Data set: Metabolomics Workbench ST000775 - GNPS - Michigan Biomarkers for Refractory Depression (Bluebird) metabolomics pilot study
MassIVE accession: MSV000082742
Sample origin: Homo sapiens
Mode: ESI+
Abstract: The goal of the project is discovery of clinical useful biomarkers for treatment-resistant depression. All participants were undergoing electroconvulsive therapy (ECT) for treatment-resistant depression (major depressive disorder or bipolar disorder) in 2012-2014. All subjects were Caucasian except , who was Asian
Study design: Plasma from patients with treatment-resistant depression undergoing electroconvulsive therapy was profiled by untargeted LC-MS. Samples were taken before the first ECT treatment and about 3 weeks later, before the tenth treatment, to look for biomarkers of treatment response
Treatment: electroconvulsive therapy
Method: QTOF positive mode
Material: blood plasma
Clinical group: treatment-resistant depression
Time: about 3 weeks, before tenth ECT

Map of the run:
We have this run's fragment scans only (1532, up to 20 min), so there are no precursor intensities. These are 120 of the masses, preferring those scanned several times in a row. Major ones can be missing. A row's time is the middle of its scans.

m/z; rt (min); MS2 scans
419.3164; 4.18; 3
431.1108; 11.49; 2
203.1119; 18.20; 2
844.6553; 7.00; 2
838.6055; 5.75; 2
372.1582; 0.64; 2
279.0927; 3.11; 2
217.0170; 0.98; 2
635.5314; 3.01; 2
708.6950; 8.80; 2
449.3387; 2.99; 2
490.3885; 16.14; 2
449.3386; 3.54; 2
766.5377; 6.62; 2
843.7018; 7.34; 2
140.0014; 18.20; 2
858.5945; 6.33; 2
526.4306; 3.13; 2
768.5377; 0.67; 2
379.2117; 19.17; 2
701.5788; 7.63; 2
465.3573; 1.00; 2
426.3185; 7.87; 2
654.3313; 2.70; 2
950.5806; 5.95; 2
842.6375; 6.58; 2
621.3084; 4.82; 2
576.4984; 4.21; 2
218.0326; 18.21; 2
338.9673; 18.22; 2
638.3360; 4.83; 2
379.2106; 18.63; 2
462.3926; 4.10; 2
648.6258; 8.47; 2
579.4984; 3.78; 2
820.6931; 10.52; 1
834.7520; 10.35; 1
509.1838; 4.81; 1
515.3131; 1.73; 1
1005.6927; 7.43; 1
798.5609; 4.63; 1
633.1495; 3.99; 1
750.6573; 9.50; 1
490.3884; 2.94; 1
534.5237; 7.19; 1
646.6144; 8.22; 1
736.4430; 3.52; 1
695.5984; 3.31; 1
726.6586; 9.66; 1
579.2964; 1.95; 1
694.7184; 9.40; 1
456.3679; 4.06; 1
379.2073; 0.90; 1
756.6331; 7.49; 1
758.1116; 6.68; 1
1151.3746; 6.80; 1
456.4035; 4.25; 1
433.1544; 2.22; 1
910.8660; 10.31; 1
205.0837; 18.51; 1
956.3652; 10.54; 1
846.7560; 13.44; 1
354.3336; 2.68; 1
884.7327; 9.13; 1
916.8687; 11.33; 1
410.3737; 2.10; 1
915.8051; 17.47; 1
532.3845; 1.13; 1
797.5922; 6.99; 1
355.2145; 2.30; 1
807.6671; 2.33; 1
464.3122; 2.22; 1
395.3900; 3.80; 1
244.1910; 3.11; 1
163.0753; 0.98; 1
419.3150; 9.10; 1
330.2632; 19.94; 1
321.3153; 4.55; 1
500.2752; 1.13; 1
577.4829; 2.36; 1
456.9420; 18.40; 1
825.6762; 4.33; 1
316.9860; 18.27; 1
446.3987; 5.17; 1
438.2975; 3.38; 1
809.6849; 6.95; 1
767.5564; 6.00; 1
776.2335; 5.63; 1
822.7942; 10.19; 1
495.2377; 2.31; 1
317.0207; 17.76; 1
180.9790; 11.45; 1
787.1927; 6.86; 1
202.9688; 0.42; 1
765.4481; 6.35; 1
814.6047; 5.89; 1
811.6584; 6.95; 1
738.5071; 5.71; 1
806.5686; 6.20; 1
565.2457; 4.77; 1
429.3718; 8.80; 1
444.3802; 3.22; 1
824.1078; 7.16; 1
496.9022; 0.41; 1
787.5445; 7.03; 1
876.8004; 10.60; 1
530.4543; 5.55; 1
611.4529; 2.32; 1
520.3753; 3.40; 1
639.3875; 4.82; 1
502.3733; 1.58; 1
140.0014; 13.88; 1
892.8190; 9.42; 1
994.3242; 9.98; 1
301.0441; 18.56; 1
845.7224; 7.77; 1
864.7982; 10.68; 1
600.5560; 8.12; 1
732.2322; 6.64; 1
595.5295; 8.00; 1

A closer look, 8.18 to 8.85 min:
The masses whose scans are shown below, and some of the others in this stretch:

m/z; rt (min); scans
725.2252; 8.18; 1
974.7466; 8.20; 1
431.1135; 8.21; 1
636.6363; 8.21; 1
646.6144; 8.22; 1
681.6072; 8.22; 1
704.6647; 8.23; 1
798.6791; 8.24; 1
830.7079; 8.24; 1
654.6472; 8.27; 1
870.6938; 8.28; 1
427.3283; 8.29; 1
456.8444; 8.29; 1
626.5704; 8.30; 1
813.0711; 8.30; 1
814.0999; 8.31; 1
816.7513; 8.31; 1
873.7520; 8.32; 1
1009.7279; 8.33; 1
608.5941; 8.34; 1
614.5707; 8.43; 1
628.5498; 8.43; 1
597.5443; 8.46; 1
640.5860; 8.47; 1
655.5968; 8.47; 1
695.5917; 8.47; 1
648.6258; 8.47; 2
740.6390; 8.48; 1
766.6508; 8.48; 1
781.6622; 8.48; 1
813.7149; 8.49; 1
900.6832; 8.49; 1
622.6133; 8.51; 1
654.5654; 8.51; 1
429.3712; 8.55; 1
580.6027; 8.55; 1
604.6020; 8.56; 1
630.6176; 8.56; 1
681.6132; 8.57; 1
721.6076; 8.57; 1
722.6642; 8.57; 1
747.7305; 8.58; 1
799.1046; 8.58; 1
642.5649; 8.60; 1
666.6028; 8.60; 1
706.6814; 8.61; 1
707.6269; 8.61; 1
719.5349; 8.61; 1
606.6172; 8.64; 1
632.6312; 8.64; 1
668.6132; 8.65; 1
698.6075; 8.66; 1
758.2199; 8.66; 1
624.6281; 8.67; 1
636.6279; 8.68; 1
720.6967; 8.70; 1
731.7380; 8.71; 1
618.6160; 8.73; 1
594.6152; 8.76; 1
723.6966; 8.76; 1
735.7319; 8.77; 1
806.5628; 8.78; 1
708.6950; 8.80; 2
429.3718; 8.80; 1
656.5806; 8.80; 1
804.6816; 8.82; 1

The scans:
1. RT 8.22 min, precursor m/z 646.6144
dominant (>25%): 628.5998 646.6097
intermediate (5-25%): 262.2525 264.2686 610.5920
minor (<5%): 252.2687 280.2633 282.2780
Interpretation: The ion is C42H80NO3+. Class: Sphingolipids.
Peak assignments:
- 646.6097 C42H80NO3+ (precursor)
- 628.5998 C42H78NO2+ loss of H2O
- 610.5920 C42H76NO+ loss of 2 H2O
- 264.2686 C18H34N+
- 262.2525 C18H32N+

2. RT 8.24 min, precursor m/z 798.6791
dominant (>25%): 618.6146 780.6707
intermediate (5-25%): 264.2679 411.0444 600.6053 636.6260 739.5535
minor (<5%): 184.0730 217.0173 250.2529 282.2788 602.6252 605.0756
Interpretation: Ion C47H92NO8+, likely [M+H]+ of C47H91NO8; structure open. Class: Sphingolipids.
Peak assignments:
- 780.6707 C47H90NO7+ loss of H2O
- 636.6260 C41H82NO3+
- 600.6053 C41H78NO+
- 264.2679 C18H34N+
- 250.2529 C17H32N+

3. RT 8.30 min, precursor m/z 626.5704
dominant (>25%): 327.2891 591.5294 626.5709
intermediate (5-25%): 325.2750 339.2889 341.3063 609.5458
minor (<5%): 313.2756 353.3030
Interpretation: The ion is C38H76NO5+.

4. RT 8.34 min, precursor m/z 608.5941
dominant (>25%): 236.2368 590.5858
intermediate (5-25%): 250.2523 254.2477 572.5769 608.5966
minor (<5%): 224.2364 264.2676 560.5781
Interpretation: Tentatively the lipid Cer 39:1;O2 (C39H77NO3, [M+H]+).
Peak assignments:
- 608.5966 C39H78NO3+ (precursor)
- 590.5858 C39H76NO2+ loss of H2O
- 572.5769 C39H74NO+ loss of 2 H2O
- 254.2477 C16H32NO+
- 250.2523 C17H32N+
- 236.2368 C16H30N+

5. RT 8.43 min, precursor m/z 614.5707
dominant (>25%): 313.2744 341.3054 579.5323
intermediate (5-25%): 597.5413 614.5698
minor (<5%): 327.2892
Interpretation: Fragments are those of a diacylglycerol. Mass fits DG 16:0_18:0, C37H72O5, as [M+NH4]+.
Peak assignments:
- 614.5698 C37H76NO5+ (precursor)
- 579.5323 C37H71O4+ loss of H2O + NH3
- 341.3054 C21H41O3+
- 313.2744 C19H37O3+

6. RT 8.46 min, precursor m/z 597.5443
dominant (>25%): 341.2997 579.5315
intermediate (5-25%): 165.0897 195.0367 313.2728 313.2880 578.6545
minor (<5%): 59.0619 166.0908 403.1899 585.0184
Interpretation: Comes out with scan 5, and the two masses fit one molecule, C37H72O5, as [M+NH4]+ there and [M+H]+ here. The ion is then C37H73O5+.
Peak assignments:
- 579.5315 C37H71O4+ loss of H2O
- 313.2880 C23H37+
- 313.2728 C19H37O3+

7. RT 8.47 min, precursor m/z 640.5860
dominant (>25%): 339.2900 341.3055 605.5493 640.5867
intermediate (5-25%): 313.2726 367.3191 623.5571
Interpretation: DG 18:0_18:1, C39H74O5, [M+NH4]+; diacylglycerol by its class-specific fragments.
Peak assignments:
- 640.5867 C39H78NO5+ (precursor)
- 605.5493 C39H73O4+ loss of H2O + NH3
- 367.3191 C23H43O3+
- 341.3055 C21H41O3+
- 339.2900 C21H39O3+
- 313.2726 C19H37O3+

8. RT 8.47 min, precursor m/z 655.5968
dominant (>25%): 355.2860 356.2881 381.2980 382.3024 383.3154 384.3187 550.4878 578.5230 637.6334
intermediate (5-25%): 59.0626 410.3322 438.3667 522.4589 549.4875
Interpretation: Tentative composition C39H79N2O5+. This ion alone may not settle the call.

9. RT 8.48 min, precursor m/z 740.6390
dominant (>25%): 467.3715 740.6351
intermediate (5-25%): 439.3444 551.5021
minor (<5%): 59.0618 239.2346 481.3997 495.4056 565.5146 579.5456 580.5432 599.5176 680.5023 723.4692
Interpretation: Tentative composition C44H86NO7+.
Peak assignments:
- 740.6351 C44H86NO7+ (precursor)
- 551.5021 C35H67O4+
- 495.4056 C30H55O5+
- 467.3715 C28H51O5+
- 439.3444 C26H47O5+

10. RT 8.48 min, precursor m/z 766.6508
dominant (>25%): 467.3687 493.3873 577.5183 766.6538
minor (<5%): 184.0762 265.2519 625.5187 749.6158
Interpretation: Tentative composition C46H88NO7+.
Peak assignments:
- 766.6538 C46H88NO7+ (precursor)
- 577.5183 C37H69O4+
- 493.3873 C30H53O5+

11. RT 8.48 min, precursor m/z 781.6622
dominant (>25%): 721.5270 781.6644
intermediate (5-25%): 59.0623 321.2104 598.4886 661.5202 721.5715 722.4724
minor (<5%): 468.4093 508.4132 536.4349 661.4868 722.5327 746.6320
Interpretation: Tentative composition C46H89N2O7+. This ion alone may not settle the call.

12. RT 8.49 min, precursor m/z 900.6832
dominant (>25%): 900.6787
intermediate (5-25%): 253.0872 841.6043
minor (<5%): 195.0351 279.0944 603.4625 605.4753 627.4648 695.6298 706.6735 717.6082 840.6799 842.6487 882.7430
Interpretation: Ion C52H96NNaO7P+, likely [M+Na]+ of C52H96NO7P; structure open. Class: Glycerophospholipids.
Peak assignments:
- 900.6787 C52H96NNaO7P+ (precursor)
- 841.6043 C49H87NaO7P+ loss of C3H9N
- 253.0872 C16H13O3+

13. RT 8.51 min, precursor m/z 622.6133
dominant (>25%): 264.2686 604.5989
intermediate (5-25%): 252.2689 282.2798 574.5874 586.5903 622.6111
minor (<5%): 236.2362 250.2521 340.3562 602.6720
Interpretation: [M+H]+ of Cer 18:1;O2/22:0, C40H79NO3 (rule-based lipid annotation).
Peak assignments:
- 622.6111 C40H80NO3+ (precursor)
- 586.5903 C40H76NO+ loss of 2 H2O
- 282.2798 C18H36NO+
- 264.2686 C18H34N+
- 252.2689 C17H34N+

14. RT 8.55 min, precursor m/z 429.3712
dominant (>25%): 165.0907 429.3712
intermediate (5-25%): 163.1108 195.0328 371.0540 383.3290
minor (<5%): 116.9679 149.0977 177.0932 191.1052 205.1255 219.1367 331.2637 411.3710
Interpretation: Ion C29H49O2+, likely [M+H]+ of C29H48O2; structure open. Class: Prenol lipids.
Ranked candidates for C29H48O2 [M+H]+:
- Cc1c(C)c2c(c(C)c1O)CCC(C)(C=CCC(C)CCCC(C)CCCC(C)C)O2: 25%
- C=C(C)C(CCC(C)CCCC(C)C)CCC1(C)CCc2c(C)c(O)c(C)c(C)c2O1: 3%
- other: 72%
Peak assignments:
- 429.3712 C29H49O2+ (precursor)
- 383.3290 C27H43O+ loss of C2H6O
- 331.2637 C22H35O2+ loss of C7H14
- 165.0907 C10H13O2+
- 163.1108 C11H15O+

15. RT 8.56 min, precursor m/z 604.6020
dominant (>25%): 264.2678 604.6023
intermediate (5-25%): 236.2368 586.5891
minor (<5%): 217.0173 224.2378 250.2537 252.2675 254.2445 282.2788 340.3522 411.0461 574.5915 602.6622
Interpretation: Appears at about the same time as scan 13, and together they fit one molecule, C40H79NO3, as [M+H]+ there and [M+H-H2O]+ here. So this ion is probably C40H78NO2+.
Peak assignments:
- 604.6023 C40H78NO2+ (precursor)
- 586.5891 C40H76NO+ loss of H2O
- 282.2788 C18H36NO+
- 264.2678 C18H34N+
- 252.2675 C17H34N+
- 250.2537 C17H32N+
- 236.2368 C16H30N+
- 224.2378 C15H30N+

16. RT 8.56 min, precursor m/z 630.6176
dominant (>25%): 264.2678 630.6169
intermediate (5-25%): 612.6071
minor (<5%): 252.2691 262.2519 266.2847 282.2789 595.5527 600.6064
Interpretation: The ion is C42H80NO2+. Class: Sphingolipids.
Peak assignments:
- 630.6169 C42H80NO2+ (precursor)
- 612.6071 C42H78NO+ loss of H2O
- 600.6064 C41H78NO+ loss of CH2O
- 282.2789 C18H36NO+
- 264.2678 C18H34N+
- 252.2691 C17H34N+

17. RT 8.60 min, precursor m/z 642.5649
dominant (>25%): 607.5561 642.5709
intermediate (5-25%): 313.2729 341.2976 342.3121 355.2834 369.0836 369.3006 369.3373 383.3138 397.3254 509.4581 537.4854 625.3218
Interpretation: Tentative composition C38H76NO6+.
Peak assignments:
- 642.5709 C38H76NO6+ (precursor)
- 537.4854 C34H65O4+
- 509.4581 C32H61O4+
- 383.3138 C23H43O4+
- 369.3373 C23H45O3+
- 369.3006 C22H41O4+
- 355.2834 C21H39O4+
- 313.2729 C19H37O3+

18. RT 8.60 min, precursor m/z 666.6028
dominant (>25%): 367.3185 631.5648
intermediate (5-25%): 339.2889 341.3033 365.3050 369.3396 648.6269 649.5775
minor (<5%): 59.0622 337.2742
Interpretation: diacylglycerol; DG 18:1_20:1; C41H76O5; [M+NH4]+.
Peak assignments:
- 649.5775 C41H77O5+ loss of NH3
- 631.5648 C41H75O4+ loss of H2O + NH3
- 365.3050 C23H41O3+
- 341.3033 C21H41O3+
- 339.2889 C21H39O3+

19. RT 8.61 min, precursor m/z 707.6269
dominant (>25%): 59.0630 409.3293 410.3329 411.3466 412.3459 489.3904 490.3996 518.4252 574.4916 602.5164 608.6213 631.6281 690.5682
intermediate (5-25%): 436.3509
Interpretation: The ion is C43H83N2O5+. This ion alone may not settle the call.

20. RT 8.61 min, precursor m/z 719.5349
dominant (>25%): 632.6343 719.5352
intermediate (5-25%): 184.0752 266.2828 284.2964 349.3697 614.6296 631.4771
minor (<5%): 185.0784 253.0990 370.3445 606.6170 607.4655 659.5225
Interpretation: The ion is C45H76KO4+. This ion alone may not settle the call.

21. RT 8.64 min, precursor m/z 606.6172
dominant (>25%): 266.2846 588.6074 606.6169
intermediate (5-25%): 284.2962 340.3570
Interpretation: The ion is C40H80NO2+. Class: Sphingolipids.
Peak assignments:
- 606.6169 C40H80NO2+ (precursor)
- 588.6074 C40H78NO+ loss of H2O
- 340.3570 C22H46NO+
- 284.2962 C18H38NO+
- 266.2846 C18H36N+

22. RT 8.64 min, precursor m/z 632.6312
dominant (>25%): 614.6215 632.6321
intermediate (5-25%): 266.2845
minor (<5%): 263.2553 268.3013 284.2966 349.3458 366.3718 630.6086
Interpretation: The ion is C42H82NO2+.
Peak assignments:
- 632.6321 C42H82NO2+ (precursor)
- 614.6215 C42H80NO+ loss of H2O
- 366.3718 C24H48NO+
- 284.2966 C18H38NO+
- 268.3013 C18H38N+
- 266.2845 C18H36N+

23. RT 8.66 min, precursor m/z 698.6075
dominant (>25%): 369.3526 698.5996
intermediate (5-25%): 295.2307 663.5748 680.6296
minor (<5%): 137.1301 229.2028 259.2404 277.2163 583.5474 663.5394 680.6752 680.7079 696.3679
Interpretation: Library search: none. Candidate ion formulas, none certain: C45H80NO4+ 0.54. If C45H80NO4+: assigned product ions: 663.5748 C45H75O3+, 369.3526 C27H45+. Neutral losses: H2O + NH3 to 663.5748.

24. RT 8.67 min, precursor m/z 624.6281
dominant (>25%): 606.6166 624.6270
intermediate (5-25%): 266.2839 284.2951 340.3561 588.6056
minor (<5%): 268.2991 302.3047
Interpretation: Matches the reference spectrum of Cer 40:0;O2: C40H81NO3, ion [M+H]+. (ceramide).
Peak assignments:
- 624.6270 C40H82NO3+ (precursor)
- 606.6166 C40H80NO2+ loss of H2O
- 588.6056 C40H78NO+ loss of 2 H2O
- 340.3561 C22H46NO+
- 302.3047 C18H40NO2+
- 284.2951 C18H38NO+
- 266.2839 C18H36N+

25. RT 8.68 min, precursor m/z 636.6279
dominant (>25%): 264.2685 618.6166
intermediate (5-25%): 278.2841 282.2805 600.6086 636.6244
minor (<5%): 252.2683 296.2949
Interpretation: Fragments are those of a ceramide. Mass fits Cer 41:1;O2, C41H81NO3, as [M+H]+.
Peak assignments:
- 636.6244 C41H82NO3+ (precursor)
- 618.6166 C41H80NO2+ loss of H2O
- 600.6086 C41H78NO+ loss of 2 H2O
- 282.2805 C18H36NO+
- 278.2841 C19H36N+
- 264.2685 C18H34N+

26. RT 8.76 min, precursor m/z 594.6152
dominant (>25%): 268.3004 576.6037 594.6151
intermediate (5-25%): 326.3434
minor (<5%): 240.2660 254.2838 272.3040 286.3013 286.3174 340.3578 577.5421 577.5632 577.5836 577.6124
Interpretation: Tentative composition C39H80NO2+.
Peak assignments:
- 594.6151 C39H80NO2+ (precursor)
- 340.3578 C22H46NO+
- 326.3434 C21H44NO+
- 268.3004 C18H38N+
- 254.2838 C17H36N+

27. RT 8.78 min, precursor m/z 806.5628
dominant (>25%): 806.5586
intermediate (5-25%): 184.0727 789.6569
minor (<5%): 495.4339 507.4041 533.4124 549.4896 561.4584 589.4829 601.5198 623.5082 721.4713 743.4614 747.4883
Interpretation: phosphatidylcholine; PC 38:6; C46H80NO8P; [M+H]+. Sum composition; the individual chains are not resolved.
Peak assignments:
- 721.4713 C40H68NO8P+•
- 601.5198 C39H69O4+
- 589.4829 C37H65O5+
- 549.4896 C35H65O4+
- 533.4124 C33H58O3P+
- 507.4041 C31H55O5+
- 184.0727 C5H15NO4P+

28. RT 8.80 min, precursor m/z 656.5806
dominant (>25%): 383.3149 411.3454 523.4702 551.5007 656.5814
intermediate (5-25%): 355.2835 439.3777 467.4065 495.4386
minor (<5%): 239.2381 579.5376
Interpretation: triacylglycerol; TG 36:0; C39H74O6; [M+NH4]+.
Peak assignments:
- 656.5814 C39H78NO6+ (precursor)
- 551.5007 C35H67O4+
- 523.4702 C33H63O4+
- 495.4386 C31H59O4+
- 439.3777 C27H51O4+
- 411.3454 C25H47O4+
- 383.3149 C23H43O4+
- 355.2835 C21H39O4+

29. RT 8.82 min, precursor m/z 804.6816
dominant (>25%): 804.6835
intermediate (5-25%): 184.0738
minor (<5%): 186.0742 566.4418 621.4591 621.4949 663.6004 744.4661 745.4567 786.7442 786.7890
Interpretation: ether phosphatidylcholine; PC O-38:0; C46H94NO7P; [M+H]+.
Peak assignments:
- 804.6835 C46H95NO7P+ (precursor)
- 184.0738 C5H15NO4P+

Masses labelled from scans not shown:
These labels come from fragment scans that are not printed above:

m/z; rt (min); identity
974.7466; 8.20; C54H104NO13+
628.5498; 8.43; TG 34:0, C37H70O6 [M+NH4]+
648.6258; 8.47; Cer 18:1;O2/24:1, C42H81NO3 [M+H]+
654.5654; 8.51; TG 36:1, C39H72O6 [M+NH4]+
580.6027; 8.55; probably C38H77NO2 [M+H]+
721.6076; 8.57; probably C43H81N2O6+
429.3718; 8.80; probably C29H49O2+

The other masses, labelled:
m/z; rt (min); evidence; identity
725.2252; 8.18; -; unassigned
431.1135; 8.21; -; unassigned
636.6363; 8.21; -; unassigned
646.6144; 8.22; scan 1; C42H80NO3+
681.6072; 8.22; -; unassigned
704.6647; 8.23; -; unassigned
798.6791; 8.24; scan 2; probably C47H91NO8 [M+H]+
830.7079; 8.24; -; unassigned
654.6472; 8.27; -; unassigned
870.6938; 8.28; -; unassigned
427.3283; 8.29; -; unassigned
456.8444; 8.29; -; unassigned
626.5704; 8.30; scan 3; probably C38H76NO5+
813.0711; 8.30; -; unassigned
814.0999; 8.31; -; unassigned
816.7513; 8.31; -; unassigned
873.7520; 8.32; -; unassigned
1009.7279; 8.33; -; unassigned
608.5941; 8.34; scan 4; tentatively Cer 39:1;O2, C39H77NO3 [M+H]+
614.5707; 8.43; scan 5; DG 16:0_18:0, C37H72O5 [M+NH4]+
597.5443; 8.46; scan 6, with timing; probably [M+H]+ of the molecule that gives 614.5707 (DG 16:0_18:0)
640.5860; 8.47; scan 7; DG 18:0_18:1, C39H74O5 [M+NH4]+
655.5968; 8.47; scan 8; tentatively C39H79N2O5+
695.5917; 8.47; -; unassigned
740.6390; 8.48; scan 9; tentatively C44H86NO7+
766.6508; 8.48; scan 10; tentatively C46H88NO7+
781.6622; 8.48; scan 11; tentatively C46H89N2O7+
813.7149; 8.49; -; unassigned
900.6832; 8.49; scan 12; probably C52H96NO7P [M+Na]+
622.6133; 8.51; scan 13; Cer 18:1;O2/22:0, C40H79NO3 [M+H]+
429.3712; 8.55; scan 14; probably C29H48O2 [M+H]+
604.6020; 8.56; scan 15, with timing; probably [M+H-H2O]+ of the molecule that gives 622.6133 (Cer 18:1;O2/22:0)
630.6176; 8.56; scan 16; C42H80NO2+
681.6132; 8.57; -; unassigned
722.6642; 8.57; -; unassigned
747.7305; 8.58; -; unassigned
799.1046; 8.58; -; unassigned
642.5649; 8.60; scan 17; tentatively C38H76NO6+
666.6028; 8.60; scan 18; DG 18:1_20:1, C41H76O5 [M+NH4]+
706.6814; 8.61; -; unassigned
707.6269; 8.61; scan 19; probably C43H83N2O5+
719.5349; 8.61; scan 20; probably C45H76KO4+
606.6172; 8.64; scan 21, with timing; probably [M+H-H2O]+ of the molecule that gives 624.6281 (putatively Cer 40:0;O2)
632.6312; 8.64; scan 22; C42H82NO2+
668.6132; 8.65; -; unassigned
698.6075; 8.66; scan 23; unassigned
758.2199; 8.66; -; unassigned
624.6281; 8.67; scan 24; putatively Cer 40:0;O2, C40H81NO3 [M+H]+
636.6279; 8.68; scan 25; Cer 41:1;O2, C41H81NO3 [M+H]+
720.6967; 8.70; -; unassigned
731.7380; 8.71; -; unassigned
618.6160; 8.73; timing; probably [M+H-H2O]+ of the molecule that gives 636.6279 (Cer 41:1;O2)
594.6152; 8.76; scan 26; tentatively C39H80NO2+
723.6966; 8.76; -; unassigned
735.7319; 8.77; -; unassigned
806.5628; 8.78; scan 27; PC 38:6, C46H80NO8P [M+H]+
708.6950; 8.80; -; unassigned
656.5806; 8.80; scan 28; TG 36:0, C39H74O6 [M+NH4]+
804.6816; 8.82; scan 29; PC O-38:0, C46H94NO7P [M+H]+

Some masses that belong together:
- At 8.43 min, 2 masses probably come from one molecule, DG 16:0_18:0 (C37H72O5): 614.5707 [M+NH4]+ and 597.5443 [M+H]+.
- At 8.51 min, 2 masses probably come from one molecule, Cer 18:1;O2/22:0 (C40H79NO3): 622.6133 [M+H]+ and 604.6020 [M+H-H2O]+.
- At 8.67 min, 2 masses probably come from one molecule, putatively Cer 40:0;O2 (C40H81NO3): 624.6281 [M+H]+ and 606.6172 [M+H-H2O]+.
- At 8.68 min, 2 masses probably come from one molecule, Cer 41:1;O2 (C41H81NO3): 636.6279 [M+H]+ and 618.6160 [M+H-H2O]+.